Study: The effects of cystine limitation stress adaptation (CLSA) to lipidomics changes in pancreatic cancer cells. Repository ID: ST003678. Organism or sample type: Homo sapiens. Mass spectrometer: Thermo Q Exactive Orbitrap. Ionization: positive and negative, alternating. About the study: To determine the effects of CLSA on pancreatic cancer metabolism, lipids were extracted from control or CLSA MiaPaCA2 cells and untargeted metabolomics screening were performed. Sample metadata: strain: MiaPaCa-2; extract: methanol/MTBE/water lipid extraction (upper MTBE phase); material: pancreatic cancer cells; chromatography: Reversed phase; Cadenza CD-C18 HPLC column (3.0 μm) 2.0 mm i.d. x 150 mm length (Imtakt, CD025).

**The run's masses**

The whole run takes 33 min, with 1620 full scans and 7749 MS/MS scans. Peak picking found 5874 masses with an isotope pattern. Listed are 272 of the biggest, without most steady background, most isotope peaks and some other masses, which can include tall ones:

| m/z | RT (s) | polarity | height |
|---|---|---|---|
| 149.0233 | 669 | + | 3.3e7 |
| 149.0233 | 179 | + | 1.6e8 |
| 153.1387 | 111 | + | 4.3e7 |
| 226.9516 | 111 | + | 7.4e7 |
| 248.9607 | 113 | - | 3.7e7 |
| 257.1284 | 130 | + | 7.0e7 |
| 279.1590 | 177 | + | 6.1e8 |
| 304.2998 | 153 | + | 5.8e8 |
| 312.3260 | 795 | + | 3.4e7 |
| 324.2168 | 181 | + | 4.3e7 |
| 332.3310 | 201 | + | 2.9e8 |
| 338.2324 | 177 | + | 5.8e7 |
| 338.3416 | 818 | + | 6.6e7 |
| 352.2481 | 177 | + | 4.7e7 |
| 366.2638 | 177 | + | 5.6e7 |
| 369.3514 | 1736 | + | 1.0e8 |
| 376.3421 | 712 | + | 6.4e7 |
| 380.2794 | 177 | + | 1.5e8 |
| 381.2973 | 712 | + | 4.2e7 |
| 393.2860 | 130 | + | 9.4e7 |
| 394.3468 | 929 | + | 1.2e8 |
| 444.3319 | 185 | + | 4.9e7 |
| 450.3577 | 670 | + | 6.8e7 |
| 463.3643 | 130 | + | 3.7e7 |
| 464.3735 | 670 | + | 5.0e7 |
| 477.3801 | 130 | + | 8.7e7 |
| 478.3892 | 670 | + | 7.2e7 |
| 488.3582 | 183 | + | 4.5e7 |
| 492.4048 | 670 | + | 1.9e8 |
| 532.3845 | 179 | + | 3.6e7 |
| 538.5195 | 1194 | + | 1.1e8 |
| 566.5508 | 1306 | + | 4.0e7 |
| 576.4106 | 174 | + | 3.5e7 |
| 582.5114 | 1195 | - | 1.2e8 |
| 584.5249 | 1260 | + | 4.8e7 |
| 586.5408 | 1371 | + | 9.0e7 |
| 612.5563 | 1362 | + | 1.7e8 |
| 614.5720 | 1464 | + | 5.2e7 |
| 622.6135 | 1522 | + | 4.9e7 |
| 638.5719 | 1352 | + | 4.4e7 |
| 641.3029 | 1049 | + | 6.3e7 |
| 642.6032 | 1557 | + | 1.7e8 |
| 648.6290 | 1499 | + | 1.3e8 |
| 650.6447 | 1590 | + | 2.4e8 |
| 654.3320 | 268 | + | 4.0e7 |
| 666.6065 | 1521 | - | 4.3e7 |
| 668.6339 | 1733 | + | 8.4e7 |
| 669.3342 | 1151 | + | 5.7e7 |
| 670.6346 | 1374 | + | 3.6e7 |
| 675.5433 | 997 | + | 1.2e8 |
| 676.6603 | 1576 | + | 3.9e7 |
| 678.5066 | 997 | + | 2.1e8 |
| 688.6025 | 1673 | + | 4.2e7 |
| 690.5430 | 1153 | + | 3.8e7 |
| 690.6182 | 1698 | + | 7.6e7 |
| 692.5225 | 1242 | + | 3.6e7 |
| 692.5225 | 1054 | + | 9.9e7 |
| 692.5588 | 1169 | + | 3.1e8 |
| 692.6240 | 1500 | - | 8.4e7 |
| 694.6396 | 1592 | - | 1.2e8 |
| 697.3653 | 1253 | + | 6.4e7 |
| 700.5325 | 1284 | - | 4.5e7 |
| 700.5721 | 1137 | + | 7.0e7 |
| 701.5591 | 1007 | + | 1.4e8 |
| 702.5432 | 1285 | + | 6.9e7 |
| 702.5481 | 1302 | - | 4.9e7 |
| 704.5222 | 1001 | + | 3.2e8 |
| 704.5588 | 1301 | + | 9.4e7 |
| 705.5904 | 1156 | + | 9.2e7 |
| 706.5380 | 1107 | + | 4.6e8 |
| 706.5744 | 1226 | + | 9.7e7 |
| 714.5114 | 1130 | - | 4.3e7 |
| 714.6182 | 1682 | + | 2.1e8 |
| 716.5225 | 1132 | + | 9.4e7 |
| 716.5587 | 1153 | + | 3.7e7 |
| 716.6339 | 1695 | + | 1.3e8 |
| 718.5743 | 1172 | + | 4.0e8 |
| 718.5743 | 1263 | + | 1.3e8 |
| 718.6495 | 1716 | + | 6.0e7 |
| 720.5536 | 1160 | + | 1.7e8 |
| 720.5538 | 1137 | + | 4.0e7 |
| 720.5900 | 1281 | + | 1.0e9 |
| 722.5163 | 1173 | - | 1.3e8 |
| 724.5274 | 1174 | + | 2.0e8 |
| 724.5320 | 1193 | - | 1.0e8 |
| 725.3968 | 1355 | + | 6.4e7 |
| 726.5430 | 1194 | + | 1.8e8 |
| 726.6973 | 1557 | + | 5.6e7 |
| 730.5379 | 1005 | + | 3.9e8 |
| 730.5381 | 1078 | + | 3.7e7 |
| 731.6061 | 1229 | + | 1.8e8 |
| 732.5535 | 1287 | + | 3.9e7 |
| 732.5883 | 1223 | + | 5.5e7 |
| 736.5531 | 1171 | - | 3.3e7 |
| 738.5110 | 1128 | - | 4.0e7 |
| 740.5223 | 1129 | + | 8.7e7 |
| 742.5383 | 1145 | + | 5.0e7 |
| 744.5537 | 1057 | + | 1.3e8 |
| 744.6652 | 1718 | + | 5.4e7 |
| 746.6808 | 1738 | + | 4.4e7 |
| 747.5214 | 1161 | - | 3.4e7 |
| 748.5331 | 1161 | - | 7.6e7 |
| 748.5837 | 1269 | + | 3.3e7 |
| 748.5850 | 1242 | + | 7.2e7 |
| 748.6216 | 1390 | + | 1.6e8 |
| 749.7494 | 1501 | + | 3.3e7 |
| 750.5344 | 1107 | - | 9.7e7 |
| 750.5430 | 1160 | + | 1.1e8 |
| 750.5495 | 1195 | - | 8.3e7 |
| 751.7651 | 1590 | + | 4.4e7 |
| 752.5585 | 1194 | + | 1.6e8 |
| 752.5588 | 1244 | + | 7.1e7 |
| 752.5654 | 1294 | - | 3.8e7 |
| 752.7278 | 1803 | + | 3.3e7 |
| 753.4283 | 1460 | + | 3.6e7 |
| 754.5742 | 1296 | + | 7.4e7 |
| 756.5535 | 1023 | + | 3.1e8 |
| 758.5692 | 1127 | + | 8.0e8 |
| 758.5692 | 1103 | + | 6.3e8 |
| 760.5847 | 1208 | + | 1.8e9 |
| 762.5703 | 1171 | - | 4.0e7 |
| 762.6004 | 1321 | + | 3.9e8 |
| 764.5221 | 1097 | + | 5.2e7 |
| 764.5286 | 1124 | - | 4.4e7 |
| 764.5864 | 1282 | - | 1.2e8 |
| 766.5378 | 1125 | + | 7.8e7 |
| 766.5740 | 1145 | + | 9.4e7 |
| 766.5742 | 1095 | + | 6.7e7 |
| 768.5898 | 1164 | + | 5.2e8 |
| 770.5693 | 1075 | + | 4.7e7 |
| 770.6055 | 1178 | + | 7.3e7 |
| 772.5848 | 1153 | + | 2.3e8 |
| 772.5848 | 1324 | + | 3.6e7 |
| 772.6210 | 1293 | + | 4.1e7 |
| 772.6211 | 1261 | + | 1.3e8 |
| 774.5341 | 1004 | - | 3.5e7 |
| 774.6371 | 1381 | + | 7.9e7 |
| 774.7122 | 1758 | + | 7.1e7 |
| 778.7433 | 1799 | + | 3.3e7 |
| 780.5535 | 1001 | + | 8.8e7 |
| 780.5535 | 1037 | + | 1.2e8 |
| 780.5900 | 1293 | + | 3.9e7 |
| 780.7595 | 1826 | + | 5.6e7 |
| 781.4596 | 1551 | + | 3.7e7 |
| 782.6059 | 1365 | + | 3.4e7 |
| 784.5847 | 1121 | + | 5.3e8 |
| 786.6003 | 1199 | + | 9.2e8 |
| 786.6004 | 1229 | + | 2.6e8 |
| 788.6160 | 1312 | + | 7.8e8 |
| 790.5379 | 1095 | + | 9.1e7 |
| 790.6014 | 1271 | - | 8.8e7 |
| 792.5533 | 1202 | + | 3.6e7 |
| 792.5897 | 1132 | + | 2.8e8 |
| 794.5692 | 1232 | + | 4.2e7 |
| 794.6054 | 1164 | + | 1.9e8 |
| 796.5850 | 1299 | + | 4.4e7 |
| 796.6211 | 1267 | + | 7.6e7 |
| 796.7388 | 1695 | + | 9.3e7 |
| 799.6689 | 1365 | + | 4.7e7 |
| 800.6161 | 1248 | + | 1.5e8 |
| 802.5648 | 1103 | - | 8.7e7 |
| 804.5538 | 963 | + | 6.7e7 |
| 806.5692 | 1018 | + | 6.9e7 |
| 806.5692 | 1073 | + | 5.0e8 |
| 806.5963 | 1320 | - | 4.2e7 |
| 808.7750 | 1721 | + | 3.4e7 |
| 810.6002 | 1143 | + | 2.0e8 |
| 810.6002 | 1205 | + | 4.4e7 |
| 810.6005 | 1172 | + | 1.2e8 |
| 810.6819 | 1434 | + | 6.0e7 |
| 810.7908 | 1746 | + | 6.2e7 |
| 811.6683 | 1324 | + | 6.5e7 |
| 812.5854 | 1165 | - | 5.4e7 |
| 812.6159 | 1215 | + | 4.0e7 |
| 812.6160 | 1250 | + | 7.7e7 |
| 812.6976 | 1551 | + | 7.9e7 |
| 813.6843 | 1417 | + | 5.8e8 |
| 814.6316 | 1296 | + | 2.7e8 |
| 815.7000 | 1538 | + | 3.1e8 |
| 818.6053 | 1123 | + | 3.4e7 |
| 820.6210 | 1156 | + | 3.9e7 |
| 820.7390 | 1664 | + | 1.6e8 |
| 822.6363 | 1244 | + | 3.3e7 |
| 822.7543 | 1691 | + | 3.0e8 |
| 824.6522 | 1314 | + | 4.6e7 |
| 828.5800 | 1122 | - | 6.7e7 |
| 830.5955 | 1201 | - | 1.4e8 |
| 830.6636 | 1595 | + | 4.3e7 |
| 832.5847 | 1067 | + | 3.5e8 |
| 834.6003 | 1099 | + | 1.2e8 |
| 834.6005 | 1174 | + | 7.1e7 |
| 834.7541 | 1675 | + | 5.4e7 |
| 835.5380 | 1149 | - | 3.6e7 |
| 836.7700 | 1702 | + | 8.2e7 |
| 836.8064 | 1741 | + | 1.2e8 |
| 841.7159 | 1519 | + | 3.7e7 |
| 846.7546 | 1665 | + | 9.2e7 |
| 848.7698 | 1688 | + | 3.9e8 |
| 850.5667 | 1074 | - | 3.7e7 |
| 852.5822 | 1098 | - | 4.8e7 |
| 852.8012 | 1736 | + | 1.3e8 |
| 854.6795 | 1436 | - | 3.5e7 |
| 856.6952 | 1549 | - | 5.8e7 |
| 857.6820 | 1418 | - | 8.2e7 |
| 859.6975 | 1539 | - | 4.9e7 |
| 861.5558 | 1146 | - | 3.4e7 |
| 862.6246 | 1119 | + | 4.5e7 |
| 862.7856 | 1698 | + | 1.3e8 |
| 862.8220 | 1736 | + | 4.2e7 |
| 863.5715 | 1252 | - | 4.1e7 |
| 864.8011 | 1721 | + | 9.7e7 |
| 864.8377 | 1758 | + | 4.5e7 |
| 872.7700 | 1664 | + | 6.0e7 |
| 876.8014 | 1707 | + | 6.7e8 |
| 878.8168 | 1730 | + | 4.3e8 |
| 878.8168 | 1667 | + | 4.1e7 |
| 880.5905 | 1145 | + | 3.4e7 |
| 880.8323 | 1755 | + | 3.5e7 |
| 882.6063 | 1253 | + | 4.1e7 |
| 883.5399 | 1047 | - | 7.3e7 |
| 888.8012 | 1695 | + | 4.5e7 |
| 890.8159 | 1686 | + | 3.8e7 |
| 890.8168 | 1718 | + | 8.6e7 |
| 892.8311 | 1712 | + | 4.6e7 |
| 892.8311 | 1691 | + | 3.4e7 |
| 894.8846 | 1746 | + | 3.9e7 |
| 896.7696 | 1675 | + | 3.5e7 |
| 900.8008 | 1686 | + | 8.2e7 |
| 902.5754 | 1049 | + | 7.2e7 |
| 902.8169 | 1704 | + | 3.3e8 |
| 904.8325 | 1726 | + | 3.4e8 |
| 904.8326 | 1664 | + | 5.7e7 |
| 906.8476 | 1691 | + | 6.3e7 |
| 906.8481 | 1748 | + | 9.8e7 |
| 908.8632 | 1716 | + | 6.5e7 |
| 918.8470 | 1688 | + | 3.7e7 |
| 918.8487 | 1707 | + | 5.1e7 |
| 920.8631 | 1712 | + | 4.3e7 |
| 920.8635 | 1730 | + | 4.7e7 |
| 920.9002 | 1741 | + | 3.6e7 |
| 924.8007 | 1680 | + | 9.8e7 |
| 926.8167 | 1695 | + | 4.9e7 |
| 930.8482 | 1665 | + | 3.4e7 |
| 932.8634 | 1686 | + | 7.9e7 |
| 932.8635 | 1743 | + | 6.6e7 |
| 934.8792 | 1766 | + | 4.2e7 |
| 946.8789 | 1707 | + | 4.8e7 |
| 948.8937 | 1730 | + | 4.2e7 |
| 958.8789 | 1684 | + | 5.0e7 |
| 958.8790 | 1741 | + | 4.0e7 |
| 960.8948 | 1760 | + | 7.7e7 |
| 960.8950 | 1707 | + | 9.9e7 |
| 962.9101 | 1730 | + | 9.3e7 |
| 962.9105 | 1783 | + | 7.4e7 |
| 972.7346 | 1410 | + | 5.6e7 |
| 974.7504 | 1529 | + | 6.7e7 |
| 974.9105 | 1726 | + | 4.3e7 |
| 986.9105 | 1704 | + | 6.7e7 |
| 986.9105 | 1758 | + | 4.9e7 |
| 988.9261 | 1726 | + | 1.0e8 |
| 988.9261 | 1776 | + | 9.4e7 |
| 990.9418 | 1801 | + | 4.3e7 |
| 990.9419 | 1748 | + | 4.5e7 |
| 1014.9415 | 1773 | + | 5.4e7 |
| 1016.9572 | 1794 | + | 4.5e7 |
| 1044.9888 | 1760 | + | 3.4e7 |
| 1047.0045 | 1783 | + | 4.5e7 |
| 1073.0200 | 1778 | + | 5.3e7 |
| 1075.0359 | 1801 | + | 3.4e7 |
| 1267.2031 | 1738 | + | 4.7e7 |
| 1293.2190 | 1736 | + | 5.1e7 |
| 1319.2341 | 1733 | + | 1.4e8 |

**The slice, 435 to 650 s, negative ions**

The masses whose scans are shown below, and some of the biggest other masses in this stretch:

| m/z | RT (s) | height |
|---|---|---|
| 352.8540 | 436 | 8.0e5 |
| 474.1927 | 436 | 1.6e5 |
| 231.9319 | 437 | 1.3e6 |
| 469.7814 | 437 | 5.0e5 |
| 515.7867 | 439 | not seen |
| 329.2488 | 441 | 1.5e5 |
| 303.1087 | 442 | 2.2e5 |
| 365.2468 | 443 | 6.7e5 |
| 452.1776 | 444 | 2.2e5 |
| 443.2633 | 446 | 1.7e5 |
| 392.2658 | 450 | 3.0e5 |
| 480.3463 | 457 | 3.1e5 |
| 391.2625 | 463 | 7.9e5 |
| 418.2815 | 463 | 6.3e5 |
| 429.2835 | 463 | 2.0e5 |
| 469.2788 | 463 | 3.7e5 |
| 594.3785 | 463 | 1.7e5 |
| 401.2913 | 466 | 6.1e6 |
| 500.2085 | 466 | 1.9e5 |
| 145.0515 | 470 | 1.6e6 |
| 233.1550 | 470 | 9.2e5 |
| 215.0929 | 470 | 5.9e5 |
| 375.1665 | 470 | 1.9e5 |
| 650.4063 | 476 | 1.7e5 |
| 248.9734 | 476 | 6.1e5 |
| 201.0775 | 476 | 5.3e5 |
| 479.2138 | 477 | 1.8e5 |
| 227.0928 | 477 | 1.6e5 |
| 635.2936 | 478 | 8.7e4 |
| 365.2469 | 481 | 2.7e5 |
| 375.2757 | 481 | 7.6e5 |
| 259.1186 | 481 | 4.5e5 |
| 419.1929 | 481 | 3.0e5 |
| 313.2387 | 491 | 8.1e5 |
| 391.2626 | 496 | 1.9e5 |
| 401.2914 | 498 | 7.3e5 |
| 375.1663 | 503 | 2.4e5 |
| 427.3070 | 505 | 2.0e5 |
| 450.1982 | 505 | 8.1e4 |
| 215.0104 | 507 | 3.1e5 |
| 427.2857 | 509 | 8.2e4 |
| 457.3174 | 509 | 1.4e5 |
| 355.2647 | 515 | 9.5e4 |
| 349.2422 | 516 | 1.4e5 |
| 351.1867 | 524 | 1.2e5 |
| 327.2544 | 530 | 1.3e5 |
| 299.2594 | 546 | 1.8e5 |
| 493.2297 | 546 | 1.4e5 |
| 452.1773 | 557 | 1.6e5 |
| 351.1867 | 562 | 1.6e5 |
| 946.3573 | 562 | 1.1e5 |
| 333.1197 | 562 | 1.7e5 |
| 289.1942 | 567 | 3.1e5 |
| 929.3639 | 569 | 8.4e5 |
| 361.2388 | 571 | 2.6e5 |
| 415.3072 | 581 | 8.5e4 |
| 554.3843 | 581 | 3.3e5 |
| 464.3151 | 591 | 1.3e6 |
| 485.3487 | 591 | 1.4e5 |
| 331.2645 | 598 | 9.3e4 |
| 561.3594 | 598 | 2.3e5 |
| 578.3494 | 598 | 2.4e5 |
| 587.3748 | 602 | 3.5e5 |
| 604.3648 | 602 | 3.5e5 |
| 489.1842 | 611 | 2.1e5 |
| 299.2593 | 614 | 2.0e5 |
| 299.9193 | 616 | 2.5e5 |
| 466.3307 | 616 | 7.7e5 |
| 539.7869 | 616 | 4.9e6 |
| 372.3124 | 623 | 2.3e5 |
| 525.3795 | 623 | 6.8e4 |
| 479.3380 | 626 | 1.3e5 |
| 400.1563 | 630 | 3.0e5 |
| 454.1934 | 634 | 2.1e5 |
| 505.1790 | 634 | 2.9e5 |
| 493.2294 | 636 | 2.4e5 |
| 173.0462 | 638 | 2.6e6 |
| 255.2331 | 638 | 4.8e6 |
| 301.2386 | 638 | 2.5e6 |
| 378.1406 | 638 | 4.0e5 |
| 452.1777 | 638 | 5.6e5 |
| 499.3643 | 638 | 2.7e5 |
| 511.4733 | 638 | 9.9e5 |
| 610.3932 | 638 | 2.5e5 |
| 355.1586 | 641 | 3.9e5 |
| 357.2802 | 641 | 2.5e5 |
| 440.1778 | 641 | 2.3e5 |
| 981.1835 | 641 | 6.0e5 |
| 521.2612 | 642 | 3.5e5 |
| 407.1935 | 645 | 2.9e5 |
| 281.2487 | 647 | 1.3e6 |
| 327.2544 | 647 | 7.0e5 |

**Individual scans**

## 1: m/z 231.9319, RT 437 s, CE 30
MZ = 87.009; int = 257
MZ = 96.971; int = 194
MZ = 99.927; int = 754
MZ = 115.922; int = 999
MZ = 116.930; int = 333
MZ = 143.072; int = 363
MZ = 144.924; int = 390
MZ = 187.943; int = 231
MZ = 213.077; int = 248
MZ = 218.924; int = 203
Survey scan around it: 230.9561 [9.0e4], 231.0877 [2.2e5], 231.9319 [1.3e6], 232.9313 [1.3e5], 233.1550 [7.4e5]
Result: Likely inorganic or metal-containing ion. Estimated probability 0.80.

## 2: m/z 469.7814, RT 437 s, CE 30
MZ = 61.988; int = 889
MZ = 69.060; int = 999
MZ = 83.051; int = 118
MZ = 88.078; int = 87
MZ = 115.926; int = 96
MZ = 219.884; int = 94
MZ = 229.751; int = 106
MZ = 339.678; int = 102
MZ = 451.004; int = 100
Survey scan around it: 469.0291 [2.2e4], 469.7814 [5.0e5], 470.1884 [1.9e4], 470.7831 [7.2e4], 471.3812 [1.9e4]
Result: Small ions: 88.078 C4H10NO-, 83.051 C5H7O-.

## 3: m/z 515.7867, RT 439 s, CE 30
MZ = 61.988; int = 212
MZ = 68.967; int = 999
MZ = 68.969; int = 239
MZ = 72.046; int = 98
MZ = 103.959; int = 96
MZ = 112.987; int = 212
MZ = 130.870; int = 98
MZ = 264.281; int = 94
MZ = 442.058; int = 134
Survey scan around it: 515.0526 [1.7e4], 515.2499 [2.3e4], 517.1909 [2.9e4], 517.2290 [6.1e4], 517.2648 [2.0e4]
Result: Likely inorganic or metal-containing ion. Estimated probability 0.65.

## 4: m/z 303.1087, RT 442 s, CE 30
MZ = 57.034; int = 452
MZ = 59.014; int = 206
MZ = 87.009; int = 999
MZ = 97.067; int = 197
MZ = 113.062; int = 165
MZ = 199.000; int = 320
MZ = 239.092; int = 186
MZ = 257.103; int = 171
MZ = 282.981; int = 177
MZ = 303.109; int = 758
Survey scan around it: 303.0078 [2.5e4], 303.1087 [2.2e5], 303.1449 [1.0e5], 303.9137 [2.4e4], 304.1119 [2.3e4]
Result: Composition C13H19O8-; not identified further. Estimated probability 0.91.
Annotated peaks:
  303.109 C13H19O8- precursor
  257.103 C12H17O6- (CH2O2 lost)
  239.092 C12H15O5- (CH2O2 + H2O lost)
  113.062 C6H9O2- (C7H10O6 lost)
  97.067 C6H9O-
  87.009 C3H3O3-
  59.014 C2H3O2-
  57.034 C3H5O-

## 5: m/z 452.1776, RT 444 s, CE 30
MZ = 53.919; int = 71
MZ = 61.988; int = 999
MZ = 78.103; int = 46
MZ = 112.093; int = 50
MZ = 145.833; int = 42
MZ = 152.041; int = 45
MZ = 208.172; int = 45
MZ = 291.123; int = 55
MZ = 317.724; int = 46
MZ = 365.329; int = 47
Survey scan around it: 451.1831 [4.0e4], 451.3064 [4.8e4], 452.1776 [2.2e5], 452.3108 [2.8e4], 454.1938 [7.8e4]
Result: Ranked ion formulas (unconfirmed): C18H30NO12- 0.74. Assuming C18H30NO12-: peaks explained: 291.123 C16H19O5-, 208.172 C13H22NO-.

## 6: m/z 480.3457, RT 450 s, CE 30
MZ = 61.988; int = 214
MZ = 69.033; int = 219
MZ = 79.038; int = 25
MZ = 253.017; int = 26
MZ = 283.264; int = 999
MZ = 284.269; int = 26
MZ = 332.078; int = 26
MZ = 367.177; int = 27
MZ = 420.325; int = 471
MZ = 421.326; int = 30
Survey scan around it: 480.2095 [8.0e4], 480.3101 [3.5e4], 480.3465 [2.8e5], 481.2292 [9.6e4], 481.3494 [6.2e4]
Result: Best ion formula, uncertain: C24H51NO6P-. Estimated probability 0.51.
Annotated peaks:
  420.325 C22H47NO4P- (C2H4O2 lost)
  283.264 C18H35O2- (C6H16NO4P lost)

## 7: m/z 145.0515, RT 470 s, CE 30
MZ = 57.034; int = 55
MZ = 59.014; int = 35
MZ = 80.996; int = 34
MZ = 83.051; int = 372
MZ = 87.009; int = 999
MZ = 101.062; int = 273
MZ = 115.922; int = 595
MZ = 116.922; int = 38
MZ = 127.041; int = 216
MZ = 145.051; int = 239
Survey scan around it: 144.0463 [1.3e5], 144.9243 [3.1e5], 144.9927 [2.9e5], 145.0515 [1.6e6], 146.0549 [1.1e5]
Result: Best ion formula, uncertain: C6H9O4-. Estimated probability 0.90.
Annotated peaks:
  145.051 C6H9O4- precursor
  127.041 C6H7O3- (H2O lost)
  101.062 C5H9O2- (CO2 lost)
  87.009 C3H3O3- (C3H6O lost)
  83.051 C5H7O- (CH2O3 lost)
  57.034 C3H5O- (C3H4O3 lost)

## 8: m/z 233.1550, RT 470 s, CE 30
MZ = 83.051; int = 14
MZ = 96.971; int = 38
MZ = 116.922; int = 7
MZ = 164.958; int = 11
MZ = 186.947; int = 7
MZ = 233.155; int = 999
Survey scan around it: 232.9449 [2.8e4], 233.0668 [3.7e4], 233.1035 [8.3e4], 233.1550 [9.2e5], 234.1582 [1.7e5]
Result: Best ion formula, uncertain: C15H21O2-. A better scan would help confirm this.

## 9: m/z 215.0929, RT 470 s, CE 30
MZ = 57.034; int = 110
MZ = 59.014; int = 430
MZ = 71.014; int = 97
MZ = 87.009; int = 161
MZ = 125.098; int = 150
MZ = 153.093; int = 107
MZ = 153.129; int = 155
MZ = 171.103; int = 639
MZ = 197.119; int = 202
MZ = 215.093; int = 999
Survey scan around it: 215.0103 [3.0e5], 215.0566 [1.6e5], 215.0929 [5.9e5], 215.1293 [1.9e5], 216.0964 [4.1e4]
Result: Best ion formula, uncertain: C10H15O5-. Estimated probability 0.84. The spectrum may be mixed.
Annotated peaks:
  215.093 C10H15O5- precursor
  171.103 C9H15O3- (CO2 lost)
  153.093 C9H13O2- (CH2O3 lost)
  125.098 C8H13O- (C2H2O4 lost)
  87.009 C3H3O3- (C7H12O2 lost)
  71.014 C3H3O2- (C7H12O3 lost)
  59.014 C2H3O2- (C8H12O3 lost)
  57.034 C3H5O- (C7H10O4 lost)

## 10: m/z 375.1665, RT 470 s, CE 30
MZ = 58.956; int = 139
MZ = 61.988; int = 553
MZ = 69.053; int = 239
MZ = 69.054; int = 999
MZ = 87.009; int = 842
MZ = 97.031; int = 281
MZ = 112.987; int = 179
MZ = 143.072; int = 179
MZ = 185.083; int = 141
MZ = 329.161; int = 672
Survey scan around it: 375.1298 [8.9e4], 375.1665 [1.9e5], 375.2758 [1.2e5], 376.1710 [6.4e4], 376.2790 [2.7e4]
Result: Mass differences fit CH2O2 to 329.161. Small ions: 143.072 C7H11O3-, 87.009 C3H3O3-. The spectrum may be mixed.

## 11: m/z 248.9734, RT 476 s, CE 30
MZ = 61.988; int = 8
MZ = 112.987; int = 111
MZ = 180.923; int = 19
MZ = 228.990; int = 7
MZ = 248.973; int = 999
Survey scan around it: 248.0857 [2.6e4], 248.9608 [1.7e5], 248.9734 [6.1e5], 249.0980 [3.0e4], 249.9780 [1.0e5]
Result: Likely inorganic or metal-containing ion. Estimated probability 0.65.

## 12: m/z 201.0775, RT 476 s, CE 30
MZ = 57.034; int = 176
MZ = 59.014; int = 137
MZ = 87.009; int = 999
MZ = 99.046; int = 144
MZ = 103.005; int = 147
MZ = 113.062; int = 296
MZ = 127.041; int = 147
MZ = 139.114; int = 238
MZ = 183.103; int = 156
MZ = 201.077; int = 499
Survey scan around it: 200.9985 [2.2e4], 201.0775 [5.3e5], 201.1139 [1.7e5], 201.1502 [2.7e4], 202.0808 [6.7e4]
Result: Best ion formula, uncertain: C9H13O5-. Estimated probability 0.85.
Annotated peaks:
  201.077 C9H13O5- precursor
  127.041 C6H7O3- (C3H6O2 lost)
  113.062 C6H9O2- (C3H4O3 lost)
  103.005 C3H3O4- (C6H10O lost)
  99.046 C5H7O2- (C4H6O3 lost)
  87.009 C3H3O3- (C6H10O2 lost)
  59.014 C2H3O2- (C7H10O3 lost)
  57.034 C3H5O- (C6H8O4 lost)

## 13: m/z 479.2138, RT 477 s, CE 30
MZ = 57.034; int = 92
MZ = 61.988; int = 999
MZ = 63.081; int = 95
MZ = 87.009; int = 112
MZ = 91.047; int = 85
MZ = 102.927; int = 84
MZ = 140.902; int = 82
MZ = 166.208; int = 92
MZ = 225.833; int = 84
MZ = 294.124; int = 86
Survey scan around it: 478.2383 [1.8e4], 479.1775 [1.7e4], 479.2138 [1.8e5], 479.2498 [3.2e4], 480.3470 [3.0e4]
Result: Small ions: 87.009 C3H3O3-, 57.034 C3H5O-.

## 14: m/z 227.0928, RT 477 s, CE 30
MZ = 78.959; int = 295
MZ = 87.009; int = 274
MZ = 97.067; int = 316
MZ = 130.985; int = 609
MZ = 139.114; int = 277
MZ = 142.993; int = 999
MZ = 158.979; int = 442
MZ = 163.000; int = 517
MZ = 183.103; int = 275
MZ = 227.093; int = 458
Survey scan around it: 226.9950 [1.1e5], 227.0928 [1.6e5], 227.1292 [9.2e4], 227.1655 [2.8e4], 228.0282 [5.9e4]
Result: Composition C11H15O5-; not identified further. Another ion of the same compound would help confirm this. The spectrum may be mixed.

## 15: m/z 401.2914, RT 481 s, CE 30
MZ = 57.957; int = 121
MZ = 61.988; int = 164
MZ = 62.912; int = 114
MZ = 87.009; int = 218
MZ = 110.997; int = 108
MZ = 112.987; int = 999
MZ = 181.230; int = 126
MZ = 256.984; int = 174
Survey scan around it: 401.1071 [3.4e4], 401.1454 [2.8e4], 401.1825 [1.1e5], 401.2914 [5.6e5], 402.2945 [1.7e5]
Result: Best ion formula, uncertain: C22H41O6-. A better scan would help confirm this.

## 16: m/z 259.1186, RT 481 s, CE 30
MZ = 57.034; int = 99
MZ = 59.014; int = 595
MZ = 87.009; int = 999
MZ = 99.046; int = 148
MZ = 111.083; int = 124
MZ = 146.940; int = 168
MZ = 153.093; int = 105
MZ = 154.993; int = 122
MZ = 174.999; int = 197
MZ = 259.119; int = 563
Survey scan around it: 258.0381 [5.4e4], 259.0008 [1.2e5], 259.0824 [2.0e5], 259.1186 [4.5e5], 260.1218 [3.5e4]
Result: Best ion formula, uncertain: C12H19O6-. Estimated probability 0.82.
Annotated peaks:
  259.119 C12H19O6- precursor
  153.093 C9H13O2- (C3H6O4 lost)
  111.083 C7H11O- (C5H8O5 lost)
  99.046 C5H7O2- (C7H12O4 lost)
  87.009 C3H3O3- (C9H16O3 lost)
  59.014 C2H3O2-
  57.034 C3H5O-

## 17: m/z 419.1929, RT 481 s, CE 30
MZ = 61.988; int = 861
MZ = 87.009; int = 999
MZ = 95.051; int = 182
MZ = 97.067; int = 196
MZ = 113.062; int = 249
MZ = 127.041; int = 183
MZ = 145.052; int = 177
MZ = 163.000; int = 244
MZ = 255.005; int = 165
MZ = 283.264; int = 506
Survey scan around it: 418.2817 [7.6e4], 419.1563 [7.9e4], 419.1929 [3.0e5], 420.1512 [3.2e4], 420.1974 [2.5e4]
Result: Best ion formula, uncertain: C19H31O10-. This spectrum alone may not be enough to confirm it.

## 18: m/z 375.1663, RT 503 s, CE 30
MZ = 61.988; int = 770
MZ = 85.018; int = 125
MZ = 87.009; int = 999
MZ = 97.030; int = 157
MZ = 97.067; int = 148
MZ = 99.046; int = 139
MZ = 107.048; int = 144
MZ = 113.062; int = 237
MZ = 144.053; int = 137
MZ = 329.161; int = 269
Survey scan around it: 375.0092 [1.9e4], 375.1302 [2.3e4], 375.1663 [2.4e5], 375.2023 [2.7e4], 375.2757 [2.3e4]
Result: Mass differences fit CH2O2 to 329.161. Small ions: 87.009 C3H3O3-.

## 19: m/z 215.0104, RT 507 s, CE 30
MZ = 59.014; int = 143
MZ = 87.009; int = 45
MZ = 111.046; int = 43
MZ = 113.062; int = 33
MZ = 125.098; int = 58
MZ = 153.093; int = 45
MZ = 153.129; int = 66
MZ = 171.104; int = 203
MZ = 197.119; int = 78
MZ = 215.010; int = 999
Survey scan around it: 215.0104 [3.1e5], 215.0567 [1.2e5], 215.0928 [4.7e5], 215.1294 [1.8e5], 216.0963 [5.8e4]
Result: Small ions: 87.009 C3H3O3-, 59.014 C2H3O2-. The spectrum may be mixed.

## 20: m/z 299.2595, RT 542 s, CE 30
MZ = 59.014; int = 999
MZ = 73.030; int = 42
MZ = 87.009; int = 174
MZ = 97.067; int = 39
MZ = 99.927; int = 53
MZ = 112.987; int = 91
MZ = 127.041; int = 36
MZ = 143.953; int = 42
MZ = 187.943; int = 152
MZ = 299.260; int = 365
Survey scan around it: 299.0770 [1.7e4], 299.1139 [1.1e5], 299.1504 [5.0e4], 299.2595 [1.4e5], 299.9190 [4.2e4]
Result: Ranked ion formulas (unconfirmed): C18H35O3- 0.55. Assuming C18H35O3-: assigned product ions: 87.009 C3H3O3-, 73.030 C3H5O2-, 59.014 C2H3O2-. The spectrum may be mixed.

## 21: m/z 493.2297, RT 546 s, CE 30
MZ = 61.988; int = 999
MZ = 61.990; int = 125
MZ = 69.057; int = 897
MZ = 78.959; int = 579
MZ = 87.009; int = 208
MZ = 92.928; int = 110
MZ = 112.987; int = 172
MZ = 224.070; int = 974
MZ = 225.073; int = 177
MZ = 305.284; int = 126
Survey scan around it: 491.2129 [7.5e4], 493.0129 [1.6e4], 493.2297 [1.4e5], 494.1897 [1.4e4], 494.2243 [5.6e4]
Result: Small ions: 87.009 C3H3O3-.

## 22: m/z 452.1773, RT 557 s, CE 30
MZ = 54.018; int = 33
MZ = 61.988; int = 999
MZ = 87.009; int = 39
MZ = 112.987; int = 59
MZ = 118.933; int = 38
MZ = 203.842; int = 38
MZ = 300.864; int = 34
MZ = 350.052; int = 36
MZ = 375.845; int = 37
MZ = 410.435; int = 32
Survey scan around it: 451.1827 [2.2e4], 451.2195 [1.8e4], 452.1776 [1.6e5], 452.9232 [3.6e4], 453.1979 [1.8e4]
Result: Ranked ion formulas (unconfirmed): C18H30NO12- 0.74.

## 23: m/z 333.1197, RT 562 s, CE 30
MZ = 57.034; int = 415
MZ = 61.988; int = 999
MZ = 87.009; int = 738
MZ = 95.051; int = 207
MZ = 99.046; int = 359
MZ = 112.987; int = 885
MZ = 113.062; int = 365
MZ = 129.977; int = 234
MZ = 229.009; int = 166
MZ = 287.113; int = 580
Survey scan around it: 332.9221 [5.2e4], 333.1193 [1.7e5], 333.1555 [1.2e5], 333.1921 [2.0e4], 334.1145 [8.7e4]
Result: Best ion formula, uncertain: C14H21O9-. Another ion of the same compound would help confirm this. Estimated probability 0.58. The spectrum may be mixed.
Annotated peaks:
  287.113 C13H19O7- (CH2O2 lost)
  113.062 C6H9O2-
  99.046 C5H7O2-
  95.051 C6H7O-
  87.009 C3H3O3-
  57.034 C3H5O-

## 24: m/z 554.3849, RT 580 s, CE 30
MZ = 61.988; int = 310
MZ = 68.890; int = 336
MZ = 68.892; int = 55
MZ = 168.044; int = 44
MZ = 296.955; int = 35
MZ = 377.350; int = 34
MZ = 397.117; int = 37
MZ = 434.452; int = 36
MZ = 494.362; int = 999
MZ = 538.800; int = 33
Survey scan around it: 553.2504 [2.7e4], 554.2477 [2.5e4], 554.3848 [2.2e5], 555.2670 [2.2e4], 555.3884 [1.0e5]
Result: Best ion formula, uncertain: C34H52NO5-.

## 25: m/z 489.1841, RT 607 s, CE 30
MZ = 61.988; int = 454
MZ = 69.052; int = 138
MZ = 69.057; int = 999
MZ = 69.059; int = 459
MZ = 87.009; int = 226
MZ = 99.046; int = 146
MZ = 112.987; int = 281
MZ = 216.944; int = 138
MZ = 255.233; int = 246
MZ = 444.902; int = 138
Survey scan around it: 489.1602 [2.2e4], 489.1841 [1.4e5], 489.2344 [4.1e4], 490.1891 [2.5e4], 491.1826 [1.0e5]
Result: Small ions: 99.046 C5H7O2-, 87.009 C3H3O3-.

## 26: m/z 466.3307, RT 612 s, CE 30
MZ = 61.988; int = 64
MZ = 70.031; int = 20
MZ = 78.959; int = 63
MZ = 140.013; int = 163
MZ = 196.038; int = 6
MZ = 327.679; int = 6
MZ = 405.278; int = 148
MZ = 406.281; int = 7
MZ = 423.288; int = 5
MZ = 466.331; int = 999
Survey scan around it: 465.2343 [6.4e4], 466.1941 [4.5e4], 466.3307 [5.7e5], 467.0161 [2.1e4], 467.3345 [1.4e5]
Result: Composition C23H49NO6P-; not identified further. Estimated probability 1.00.
Annotated peaks:
  466.331 C23H49NO6P- precursor
  405.278 C21H42O5P- (C2H7NO lost)
  140.013 C2H7NO4P-
  78.959 O3P-
  70.031 C3H4NO-

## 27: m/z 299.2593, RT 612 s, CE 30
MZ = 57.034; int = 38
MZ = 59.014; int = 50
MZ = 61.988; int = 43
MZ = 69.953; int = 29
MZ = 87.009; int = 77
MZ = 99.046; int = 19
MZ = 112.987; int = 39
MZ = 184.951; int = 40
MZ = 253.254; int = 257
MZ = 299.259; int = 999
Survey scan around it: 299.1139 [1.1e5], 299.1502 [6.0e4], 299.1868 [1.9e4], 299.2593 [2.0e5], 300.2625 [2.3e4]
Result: Composition C18H35O3-; not identified further. Estimated probability 0.97. Class: Fatty Acyls.
Annotated peaks:
  299.259 C18H35O3- precursor
  253.254 C17H33O- (CH2O2 lost)
  99.046 C5H7O2-
  87.009 C3H3O3-
  59.014 C2H3O2-
  57.034 C3H5O-

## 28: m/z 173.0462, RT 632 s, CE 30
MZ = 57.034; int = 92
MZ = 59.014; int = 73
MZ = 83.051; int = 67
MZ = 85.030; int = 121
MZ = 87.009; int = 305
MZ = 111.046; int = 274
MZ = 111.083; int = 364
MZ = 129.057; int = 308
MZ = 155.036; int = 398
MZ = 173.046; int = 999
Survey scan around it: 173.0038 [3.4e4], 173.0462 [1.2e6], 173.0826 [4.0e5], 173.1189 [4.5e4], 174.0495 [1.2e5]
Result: Composition C7H9O5-; not identified further. Estimated probability 0.91.
Annotated peaks:
  173.046 C7H9O5- precursor
  155.036 C7H7O4- (H2O lost)
  129.057 C6H9O3- (CO2 lost)
  111.046 C6H7O2- (CH2O3 lost)
  87.009 C3H3O3- (C4H6O2 lost)
  85.030 C4H5O2- (C3H4O3 lost)
  83.051 C5H7O- (C2H2O4 lost)
  59.014 C2H3O2- (C5H6O3 lost)
  57.034 C3H5O- (C4H4O4 lost)

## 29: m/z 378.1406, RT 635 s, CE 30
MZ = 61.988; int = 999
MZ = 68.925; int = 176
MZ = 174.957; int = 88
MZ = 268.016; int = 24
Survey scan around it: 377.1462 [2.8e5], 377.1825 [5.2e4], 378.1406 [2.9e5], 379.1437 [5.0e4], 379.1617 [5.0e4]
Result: Ranked ion formulas (unconfirmed): C15H24NO10- 0.68.

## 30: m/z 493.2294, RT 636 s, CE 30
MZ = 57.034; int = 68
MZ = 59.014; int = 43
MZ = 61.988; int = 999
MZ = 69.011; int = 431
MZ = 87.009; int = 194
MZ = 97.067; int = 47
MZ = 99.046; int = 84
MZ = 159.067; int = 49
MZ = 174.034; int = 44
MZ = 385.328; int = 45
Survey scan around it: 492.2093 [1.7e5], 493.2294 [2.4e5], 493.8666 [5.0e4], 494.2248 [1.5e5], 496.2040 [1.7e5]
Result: Best ion formula, uncertain: C22H37O12-. Another ion of the same compound would help confirm this. Much of the strong signal is not assigned to this ion.

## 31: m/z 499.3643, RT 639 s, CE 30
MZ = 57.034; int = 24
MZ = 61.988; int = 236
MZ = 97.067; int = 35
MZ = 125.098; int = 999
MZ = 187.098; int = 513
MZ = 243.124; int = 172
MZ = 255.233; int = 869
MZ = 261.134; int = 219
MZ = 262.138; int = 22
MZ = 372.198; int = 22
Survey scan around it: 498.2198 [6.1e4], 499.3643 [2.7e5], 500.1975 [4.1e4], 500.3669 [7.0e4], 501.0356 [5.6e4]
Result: Composition C28H51O7-; not identified further. Estimated probability 1.00.
Annotated peaks:
  261.134 C12H21O6-
  255.233 C16H31O2-
  243.124 C12H19O5-
  187.098 C9H15O4-
  125.098 C8H13O-

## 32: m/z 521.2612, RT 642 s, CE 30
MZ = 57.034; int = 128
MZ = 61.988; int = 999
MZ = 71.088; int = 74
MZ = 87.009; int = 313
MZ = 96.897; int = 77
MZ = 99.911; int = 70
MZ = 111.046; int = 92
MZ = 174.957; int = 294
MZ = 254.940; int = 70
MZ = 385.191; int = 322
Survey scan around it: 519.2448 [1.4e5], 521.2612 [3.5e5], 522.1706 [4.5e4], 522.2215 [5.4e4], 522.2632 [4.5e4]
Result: Small ions: 87.009 C3H3O3-, 57.034 C3H5O-.

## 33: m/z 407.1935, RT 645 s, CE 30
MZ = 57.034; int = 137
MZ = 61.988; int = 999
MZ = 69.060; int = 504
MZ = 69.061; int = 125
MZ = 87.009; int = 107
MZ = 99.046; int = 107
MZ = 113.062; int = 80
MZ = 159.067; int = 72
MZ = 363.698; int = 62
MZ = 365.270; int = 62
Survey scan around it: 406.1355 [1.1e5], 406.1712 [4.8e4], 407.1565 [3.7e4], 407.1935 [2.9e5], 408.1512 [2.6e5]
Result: Small ions: 87.009 C3H3O3-, 57.034 C3H5O-.

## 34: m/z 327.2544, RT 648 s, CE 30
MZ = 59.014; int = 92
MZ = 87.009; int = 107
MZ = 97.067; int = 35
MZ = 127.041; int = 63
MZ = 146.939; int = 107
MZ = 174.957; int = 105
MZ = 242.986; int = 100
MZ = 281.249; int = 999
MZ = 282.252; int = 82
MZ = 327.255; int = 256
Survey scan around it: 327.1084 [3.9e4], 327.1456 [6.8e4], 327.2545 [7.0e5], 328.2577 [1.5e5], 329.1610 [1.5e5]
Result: Composition C19H35O4-; not identified further. Estimated probability 0.93.
Annotated peaks:
  327.255 C19H35O4- precursor
  281.249 C18H33O2- (CH2O2 lost)
  127.041 C6H7O3-
  87.009 C3H3O3-
  59.014 C2H3O2-

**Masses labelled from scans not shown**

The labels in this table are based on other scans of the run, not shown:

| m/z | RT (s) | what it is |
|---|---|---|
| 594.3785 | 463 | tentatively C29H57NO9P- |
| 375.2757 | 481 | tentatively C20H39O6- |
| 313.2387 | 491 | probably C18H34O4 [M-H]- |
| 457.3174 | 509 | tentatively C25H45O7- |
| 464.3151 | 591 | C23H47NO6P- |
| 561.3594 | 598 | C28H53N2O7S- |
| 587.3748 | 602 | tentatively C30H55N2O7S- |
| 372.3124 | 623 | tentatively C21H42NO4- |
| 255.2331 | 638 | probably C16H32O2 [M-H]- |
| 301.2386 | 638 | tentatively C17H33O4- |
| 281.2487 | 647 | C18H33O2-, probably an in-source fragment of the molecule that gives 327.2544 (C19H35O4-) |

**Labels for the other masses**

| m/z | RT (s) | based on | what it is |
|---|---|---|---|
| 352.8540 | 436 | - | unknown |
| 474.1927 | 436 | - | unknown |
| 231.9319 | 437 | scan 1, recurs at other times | probably an inorganic or metal-containing ion (perhaps background, or a peak's tail) |
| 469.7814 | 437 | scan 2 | unknown |
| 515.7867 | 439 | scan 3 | probably an inorganic or metal-containing ion (not in the survey scan, so doubtful) |
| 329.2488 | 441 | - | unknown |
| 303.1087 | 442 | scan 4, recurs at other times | C13H19O8- (perhaps background, or a peak's tail) |
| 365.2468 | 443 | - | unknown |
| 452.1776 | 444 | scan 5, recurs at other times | unknown (perhaps background, or a peak's tail) |
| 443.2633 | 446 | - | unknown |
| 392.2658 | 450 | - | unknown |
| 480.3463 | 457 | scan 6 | tentatively C24H51NO6P- |
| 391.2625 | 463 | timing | probably [M+Cl]- of the molecule that gives 401.2913 (tentatively C21H40O4) |
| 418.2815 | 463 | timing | probably [M+NO3]- of the molecule that gives 401.2913 (tentatively C21H40O4) |
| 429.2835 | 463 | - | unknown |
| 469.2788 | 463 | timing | probably [M+HCOO+HCOONa]- of the molecule that gives 401.2913 (tentatively C21H40O4) |
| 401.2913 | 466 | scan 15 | tentatively C22H41O6-, which with 391.2625, 418.2815 and 469.2788 fits [M+HCOO]- of C21H40O4 |
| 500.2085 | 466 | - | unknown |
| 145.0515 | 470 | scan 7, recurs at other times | tentatively C6H9O4- (perhaps background, or a peak's tail) |
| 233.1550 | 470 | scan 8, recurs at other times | tentatively C15H21O2- (perhaps background, or a peak's tail) |
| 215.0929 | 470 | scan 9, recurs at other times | tentatively C10H15O5- (the spectrum may be mixed) (perhaps background, or a peak's tail) |
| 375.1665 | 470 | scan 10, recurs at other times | unknown (perhaps background, or a peak's tail) |
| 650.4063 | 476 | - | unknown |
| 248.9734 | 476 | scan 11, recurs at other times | probably an inorganic or metal-containing ion (perhaps background, or a peak's tail) |
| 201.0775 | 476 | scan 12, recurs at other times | tentatively C9H13O5- (perhaps background, or a peak's tail) |
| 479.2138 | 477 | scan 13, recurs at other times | unknown (perhaps background, or a peak's tail) |
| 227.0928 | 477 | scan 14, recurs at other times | probably C11H15O5- (the spectrum may be mixed) (perhaps background, or a peak's tail) |
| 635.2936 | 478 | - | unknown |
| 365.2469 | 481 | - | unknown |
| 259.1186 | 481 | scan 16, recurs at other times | tentatively C12H19O6- (perhaps background, or a peak's tail) |
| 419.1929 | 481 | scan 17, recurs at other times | tentatively C19H31O10- (perhaps background, or a peak's tail) |
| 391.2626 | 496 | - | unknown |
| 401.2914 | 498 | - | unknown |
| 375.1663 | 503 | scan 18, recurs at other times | unknown (perhaps background, or a peak's tail) |
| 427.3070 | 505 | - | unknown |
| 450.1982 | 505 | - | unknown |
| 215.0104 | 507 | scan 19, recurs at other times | unknown (perhaps background, or a peak's tail) |
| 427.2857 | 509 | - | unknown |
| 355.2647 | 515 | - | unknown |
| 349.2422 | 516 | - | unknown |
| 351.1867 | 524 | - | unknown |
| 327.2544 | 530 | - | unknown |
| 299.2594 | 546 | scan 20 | unknown |
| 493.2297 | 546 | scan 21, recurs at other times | unknown (perhaps background, or a peak's tail) |
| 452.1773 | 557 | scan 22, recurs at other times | unknown (perhaps background, or a peak's tail) |
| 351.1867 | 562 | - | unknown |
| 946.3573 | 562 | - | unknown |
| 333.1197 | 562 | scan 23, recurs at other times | tentatively C14H21O9- (the spectrum may be mixed) (perhaps background, or a peak's tail) |
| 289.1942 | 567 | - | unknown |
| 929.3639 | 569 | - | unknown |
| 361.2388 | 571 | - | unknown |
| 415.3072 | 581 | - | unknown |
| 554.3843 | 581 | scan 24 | tentatively C34H52NO5- |
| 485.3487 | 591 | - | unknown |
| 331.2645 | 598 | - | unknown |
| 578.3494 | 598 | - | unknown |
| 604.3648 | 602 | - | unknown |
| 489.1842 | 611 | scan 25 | unknown |
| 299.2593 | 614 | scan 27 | C18H35O3- |
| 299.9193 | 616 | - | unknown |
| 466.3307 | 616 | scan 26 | C23H49NO6P- |
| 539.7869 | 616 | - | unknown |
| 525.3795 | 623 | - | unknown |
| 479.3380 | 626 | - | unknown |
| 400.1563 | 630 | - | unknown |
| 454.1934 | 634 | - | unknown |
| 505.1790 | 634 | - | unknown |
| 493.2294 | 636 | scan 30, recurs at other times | tentatively C22H37O12- (the spectrum may be mixed) (perhaps background, or a peak's tail) |
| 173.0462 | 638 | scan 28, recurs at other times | C7H9O5- (perhaps background, or a peak's tail) |
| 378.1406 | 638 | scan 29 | unknown |
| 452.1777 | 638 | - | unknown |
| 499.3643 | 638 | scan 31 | C28H51O7- |
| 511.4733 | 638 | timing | probably [2M-H]- of the molecule that gives 255.2331 (C16H32O2) |
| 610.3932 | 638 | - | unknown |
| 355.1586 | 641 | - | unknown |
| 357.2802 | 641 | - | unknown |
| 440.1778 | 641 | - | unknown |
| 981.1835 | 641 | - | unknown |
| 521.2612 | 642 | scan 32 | unknown |
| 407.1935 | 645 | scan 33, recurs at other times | unknown (perhaps background, or a peak's tail) |
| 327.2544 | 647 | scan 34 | C19H35O4- |

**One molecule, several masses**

- At 466 s, 4 masses probably come from one molecule, C21H40O4: 401.2913 [M+HCOO]-, 391.2625 [M+Cl]-, 418.2815 [M+NO3]- and 469.2788 [M+HCOO+HCOONa]-.
- At 638 s, 2 masses probably come from one molecule, C16H32O2: 255.2331 [M-H]- and 511.4733 [2M-H]-.